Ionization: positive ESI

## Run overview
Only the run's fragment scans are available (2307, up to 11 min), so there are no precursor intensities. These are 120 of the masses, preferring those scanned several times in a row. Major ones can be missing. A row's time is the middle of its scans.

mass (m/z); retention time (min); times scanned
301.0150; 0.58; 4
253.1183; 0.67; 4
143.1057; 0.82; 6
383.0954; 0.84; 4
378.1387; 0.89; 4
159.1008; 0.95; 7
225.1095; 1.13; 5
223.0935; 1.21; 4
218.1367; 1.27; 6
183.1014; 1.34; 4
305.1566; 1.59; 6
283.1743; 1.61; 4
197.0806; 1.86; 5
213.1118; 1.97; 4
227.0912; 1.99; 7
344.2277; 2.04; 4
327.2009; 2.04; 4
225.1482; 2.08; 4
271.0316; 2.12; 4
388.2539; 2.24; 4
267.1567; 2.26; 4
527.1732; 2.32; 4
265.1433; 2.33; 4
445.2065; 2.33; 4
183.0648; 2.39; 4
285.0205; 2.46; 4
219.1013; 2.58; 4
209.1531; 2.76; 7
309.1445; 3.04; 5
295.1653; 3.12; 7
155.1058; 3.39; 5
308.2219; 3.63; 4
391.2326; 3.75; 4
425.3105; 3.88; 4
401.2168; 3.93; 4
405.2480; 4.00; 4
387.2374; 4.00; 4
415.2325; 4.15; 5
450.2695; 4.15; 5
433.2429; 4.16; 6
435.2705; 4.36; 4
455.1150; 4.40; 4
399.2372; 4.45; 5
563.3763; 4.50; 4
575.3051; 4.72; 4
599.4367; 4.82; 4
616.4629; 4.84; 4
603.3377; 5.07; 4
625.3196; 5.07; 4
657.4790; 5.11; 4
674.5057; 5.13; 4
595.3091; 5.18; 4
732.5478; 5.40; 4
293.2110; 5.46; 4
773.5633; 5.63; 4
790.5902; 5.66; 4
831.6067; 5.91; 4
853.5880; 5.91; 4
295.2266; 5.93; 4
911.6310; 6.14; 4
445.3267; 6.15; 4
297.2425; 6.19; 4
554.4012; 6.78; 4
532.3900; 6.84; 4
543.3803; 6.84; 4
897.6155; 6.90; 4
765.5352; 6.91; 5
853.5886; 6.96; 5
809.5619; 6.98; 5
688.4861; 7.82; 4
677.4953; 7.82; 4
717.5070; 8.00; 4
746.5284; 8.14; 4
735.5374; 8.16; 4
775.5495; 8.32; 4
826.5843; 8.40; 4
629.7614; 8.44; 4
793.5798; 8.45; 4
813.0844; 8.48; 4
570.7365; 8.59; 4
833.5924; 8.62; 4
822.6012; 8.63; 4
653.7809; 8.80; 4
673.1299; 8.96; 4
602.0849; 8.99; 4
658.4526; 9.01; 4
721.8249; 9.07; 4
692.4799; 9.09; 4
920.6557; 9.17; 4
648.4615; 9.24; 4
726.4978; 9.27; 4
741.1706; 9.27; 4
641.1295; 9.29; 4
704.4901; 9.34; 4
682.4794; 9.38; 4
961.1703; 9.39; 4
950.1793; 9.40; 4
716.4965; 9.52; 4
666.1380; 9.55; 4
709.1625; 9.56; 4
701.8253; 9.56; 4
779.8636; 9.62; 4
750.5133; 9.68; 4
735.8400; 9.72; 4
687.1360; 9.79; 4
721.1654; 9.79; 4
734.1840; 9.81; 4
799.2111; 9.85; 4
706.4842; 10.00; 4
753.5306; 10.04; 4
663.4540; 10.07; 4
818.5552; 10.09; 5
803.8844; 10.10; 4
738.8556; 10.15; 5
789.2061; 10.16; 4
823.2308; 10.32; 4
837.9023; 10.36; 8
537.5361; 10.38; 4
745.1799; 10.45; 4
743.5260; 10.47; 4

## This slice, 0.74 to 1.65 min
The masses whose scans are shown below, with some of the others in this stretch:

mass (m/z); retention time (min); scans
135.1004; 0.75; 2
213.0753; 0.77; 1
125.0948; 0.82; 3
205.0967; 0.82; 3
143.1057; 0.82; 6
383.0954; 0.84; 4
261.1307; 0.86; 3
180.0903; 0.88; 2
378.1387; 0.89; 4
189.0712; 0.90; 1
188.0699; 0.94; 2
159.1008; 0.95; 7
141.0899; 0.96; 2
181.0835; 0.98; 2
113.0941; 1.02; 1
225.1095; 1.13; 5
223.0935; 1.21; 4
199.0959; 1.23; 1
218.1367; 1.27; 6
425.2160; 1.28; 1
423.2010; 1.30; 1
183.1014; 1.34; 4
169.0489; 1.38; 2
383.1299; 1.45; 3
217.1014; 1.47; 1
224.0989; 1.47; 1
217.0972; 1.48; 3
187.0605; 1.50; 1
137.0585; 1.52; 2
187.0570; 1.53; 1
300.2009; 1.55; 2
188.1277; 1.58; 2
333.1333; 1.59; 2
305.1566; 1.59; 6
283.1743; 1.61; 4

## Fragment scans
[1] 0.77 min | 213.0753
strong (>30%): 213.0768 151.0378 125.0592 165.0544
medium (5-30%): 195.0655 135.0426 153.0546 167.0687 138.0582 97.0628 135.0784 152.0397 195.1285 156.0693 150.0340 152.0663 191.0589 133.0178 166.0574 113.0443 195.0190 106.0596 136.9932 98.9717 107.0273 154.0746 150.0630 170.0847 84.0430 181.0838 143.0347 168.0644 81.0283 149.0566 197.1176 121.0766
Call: The ion is C10H13O5+. Confidence 0.98.
Fragment ions: 213.0768: C10H13O5+ precursor | 195.0655: C10H11O4+ (H2O lost) | 165.0544: C9H9O3+ (CH4O2 lost) | 153.0546: C8H9O3+ (C2H4O2 lost) | 151.0378: C8H7O3+ (C2H6O2 lost) | 125.0592: C7H9O2+ (C3H4O3 lost)

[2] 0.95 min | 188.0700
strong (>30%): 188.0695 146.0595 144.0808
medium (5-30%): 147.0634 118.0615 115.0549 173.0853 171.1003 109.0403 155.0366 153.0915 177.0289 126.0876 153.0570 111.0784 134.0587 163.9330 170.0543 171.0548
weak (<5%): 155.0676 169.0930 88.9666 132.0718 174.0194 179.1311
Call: The ion is C11H10NO2+. Confidence 0.93.
Fragment ions: 188.0695: C11H10NO2+ precursor | 146.0595: C9H8NO+ (C2H2O lost) | 144.0808: C10H10N+ (CO2 lost) | 115.0549: C9H7+ (C2H3NO2 lost)

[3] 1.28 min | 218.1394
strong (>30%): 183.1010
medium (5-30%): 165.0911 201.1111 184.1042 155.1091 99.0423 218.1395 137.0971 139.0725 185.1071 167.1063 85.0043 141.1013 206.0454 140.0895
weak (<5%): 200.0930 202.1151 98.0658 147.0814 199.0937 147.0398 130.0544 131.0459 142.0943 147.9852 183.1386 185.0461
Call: Likely formula C10H16O4 ([M+NH4]+, ion C10H20NO4+). A better scan would help confirm this. Confidence 0.90.
Fragment ions: 218.1395: C10H20NO4+ precursor | 201.1111: C10H17O4+ (NH3 lost) | 183.1010: C10H15O3+ (H2O + NH3 lost) | 165.0911: C10H13O2+ (2 H2O + NH3 lost)
Structure candidates for C10H16O4 [M+NH4]+, most likely first: 6% 6,9-dioxo-decanoic acid, CC(=O)CCC(=O)CCCCC(=O)O | 4% 2-[1-(carboxymethyl)cyclohexyl]acetic acid, O=C(O)CC1(CC(=O)O)CCCCC1 | 3% CC12CCC3(C)C(C)(OOC3(C)O1)O2 | 87% not listed

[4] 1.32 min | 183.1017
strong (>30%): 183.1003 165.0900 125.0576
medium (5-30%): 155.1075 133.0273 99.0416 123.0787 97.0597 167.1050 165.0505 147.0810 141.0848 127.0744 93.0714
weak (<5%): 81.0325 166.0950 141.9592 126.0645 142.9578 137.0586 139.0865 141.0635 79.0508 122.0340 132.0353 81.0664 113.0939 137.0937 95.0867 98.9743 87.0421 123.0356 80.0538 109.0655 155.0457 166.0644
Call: Likely formula C10H14O3 ([M+H]+, ion C10H15O3+).

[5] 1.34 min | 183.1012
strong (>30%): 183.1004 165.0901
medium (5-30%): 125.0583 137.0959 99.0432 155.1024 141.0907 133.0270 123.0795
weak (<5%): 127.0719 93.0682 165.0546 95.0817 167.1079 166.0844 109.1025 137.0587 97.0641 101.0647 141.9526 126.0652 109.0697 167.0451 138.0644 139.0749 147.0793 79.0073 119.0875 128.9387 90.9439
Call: Likely formula C10H14O3 ([M+H]+, ion C10H15O3+). A better scan would help confirm this. Confidence 0.89.
Fragment ions: 183.1004: C10H15O3+ precursor | 165.0901: C10H13O2+ (H2O lost) | 147.0793: C10H11O+ (2 H2O lost) | 141.0907: C8H13O2+ (C2H2O lost) | 139.0749: C8H11O2+ (C2H4O lost) | 137.0959: C9H13O+ (CH2O2 lost) | 137.0587: C8H9O2+ (C2H6O lost) | 123.0795: C8H11O+ (C2H4O2 lost) | 99.0432: C5H7O2+ (C5H8O lost) | 97.0641: C6H9O+ (C4H6O2 lost)

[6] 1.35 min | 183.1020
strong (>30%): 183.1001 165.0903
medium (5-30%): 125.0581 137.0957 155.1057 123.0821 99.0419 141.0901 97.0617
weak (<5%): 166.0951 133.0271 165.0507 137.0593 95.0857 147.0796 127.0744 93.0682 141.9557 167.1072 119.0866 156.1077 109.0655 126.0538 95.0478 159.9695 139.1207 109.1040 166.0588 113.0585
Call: Likely formula C10H14O3 ([M+H]+, ion C10H15O3+). A better scan would help confirm this. Confidence 0.74.
Fragment ions: 183.1001: C10H15O3+ precursor | 165.0903: C10H13O2+ (H2O lost) | 155.1057: C9H15O2+ (CO lost) | 147.0796: C10H11O+ (2 H2O lost) | 141.0901: C8H13O2+ (C2H2O lost) | 137.0957: C9H13O+ (CH2O2 lost) | 137.0593: C8H9O2+ (C2H6O lost) | 127.0744: C7H11O2+ (C3H4O lost) | 113.0585: C6H9O2+ (C4H6O lost) | 109.0655: C7H9O+ (C3H6O2 lost) | 95.0857: C7H11+ (C3H4O3 lost)

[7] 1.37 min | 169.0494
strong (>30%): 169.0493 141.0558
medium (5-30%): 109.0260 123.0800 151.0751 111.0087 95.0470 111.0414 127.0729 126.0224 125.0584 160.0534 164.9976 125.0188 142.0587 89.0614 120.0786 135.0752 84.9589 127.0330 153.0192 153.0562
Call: Tentative composition C8H9O4+.

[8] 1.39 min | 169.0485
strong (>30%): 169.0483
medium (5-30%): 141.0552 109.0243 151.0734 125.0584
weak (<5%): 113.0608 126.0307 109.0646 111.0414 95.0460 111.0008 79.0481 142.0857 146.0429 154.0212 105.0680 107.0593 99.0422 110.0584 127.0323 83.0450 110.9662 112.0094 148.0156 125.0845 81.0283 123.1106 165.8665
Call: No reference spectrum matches. No formula scored well. Neutral losses: CO2 to 125.0584. Small ions: 109.0646 C7H9O+.

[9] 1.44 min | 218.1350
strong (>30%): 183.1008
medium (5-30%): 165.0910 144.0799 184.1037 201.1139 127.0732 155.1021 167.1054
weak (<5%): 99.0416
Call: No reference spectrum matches. No formula scored well.

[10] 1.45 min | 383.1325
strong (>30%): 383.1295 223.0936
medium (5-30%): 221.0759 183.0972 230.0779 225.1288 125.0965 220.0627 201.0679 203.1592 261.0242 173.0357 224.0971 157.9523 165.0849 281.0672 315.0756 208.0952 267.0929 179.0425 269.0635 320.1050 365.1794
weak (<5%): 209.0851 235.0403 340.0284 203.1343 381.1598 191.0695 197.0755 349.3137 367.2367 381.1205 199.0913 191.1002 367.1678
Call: Tentative composition C16H24NaO9+. A better scan would help confirm this.

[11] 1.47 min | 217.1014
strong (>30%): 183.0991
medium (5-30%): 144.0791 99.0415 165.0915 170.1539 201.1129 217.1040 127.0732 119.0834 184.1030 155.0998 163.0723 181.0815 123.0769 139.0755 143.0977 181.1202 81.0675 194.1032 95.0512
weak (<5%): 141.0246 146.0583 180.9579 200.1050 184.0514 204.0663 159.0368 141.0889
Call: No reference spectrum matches. No formula scored well. Small ions: 139.0755 C8H11O2+.

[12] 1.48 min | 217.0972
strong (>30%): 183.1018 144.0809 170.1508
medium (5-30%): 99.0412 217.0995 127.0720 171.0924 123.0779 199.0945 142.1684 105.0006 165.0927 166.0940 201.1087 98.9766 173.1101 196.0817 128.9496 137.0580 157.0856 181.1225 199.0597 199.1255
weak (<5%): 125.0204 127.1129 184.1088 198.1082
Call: Tentative composition C12H13N2O2+. Some main peaks are unassigned, so the spectrum may be mixed.

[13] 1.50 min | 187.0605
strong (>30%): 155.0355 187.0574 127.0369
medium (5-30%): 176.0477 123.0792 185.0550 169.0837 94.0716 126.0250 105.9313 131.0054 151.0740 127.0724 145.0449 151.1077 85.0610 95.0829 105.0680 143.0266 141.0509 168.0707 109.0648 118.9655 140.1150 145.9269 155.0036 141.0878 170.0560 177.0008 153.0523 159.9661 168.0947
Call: Tentative composition C8H11O5+. Some main peaks are unassigned, so the spectrum may be mixed.

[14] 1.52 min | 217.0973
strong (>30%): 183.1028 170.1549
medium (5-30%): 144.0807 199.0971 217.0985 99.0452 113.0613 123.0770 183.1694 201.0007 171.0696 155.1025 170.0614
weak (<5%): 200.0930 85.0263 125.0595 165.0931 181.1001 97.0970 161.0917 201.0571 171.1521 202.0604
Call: Tentative composition C12H13N2O2+. Some main peaks are unassigned, so the spectrum may be mixed.

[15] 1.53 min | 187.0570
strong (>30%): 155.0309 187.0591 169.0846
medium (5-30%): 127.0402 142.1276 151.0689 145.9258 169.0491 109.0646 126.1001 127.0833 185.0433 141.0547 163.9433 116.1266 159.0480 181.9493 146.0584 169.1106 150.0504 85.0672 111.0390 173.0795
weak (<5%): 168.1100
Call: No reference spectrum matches. No formula scored well. Neutral losses: CH4O to 155.0309.

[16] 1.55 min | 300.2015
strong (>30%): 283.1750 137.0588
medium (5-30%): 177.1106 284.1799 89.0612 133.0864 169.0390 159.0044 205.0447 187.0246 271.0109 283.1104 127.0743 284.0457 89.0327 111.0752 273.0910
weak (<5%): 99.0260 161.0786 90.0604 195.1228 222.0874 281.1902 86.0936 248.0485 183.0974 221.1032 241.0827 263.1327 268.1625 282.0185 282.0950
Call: Tentative composition C12H30NO7+. Confidence 0.73.
Fragment ions: 283.1750: C12H27O7+ (NH3 lost) | 195.1228: C8H19O5+ (C4H11NO2 lost) | 137.0588: C8H9O2+ | 133.0864: C6H13O3+ | 127.0743: C7H11O2+

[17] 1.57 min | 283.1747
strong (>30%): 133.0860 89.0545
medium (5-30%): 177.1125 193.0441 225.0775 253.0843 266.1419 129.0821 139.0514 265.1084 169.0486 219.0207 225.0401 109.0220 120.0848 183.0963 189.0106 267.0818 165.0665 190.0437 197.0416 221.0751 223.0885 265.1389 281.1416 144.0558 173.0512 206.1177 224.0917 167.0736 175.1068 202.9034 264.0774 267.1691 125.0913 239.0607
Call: [M+H]+ of C12H26O7; best candidate, uncertain: Hexaethylene glycol, OCCOCCOCCOCCOCCOCCO.

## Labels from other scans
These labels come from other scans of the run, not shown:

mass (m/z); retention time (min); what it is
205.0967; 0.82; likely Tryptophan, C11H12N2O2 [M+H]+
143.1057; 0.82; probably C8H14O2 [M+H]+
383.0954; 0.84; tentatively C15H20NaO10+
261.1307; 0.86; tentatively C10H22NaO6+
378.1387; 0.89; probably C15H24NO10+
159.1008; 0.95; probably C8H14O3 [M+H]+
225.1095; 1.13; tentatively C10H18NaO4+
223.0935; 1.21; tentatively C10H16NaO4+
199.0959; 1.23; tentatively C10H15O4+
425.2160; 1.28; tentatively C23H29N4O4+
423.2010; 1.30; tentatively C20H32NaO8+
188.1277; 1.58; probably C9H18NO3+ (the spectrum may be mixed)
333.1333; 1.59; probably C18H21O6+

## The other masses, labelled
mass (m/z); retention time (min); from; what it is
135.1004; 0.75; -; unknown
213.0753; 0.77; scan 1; C10H13O5+
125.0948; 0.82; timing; probably [M+H-H2O]+ of the molecule that gives 143.1057 (C8H14O2)
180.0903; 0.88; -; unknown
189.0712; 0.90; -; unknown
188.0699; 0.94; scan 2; C11H10NO2+
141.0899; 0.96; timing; probably [M+H-H2O]+ of the molecule that gives 159.1008 (C8H14O3)
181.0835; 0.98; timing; probably [M+Na]+ of the molecule that gives 159.1008 (C8H14O3)
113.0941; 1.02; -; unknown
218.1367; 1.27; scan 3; probably C10H16O4 [M+NH4]+
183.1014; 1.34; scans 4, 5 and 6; probably C10H14O3 [M+H]+
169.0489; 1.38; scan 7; tentatively C8H9O4+
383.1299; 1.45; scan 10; tentatively C16H24NaO9+
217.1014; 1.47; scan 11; unknown
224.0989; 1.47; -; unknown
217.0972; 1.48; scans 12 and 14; tentatively C12H13N2O2+ (the spectrum may be mixed)
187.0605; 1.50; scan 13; tentatively C8H11O5+ (the spectrum may be mixed)
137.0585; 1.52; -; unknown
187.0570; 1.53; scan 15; unknown
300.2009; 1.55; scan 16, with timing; probably [M+NH4]+ of the molecule that gives 283.1743 (tentatively Hexaethylene glycol), usually a lab contaminant
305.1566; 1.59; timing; probably [M+Na]+ of the molecule that gives 283.1743 (tentatively Hexaethylene glycol), usually a lab contaminant
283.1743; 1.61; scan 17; tentatively Hexaethylene glycol, C12H26O7 [M+H]+, usually a lab contaminant

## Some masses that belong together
- At 0.82 min, 2 masses probably come from one molecule, C8H14O2: 143.1057 [M+H]+ and 125.0948 [M+H-H2O]+.
- At 0.95 min, 3 masses probably come from one molecule, C8H14O3: 159.1008 [M+H]+, 181.0835 [M+Na]+ and 141.0899 [M+H-H2O]+.
- At 1.61 min, 3 masses probably come from one molecule, tentatively Hexaethylene glycol (C12H26O7), usually a lab contaminant: 283.1743 [M+H]+, 305.1566 [M+Na]+ and 300.2009 [M+NH4]+.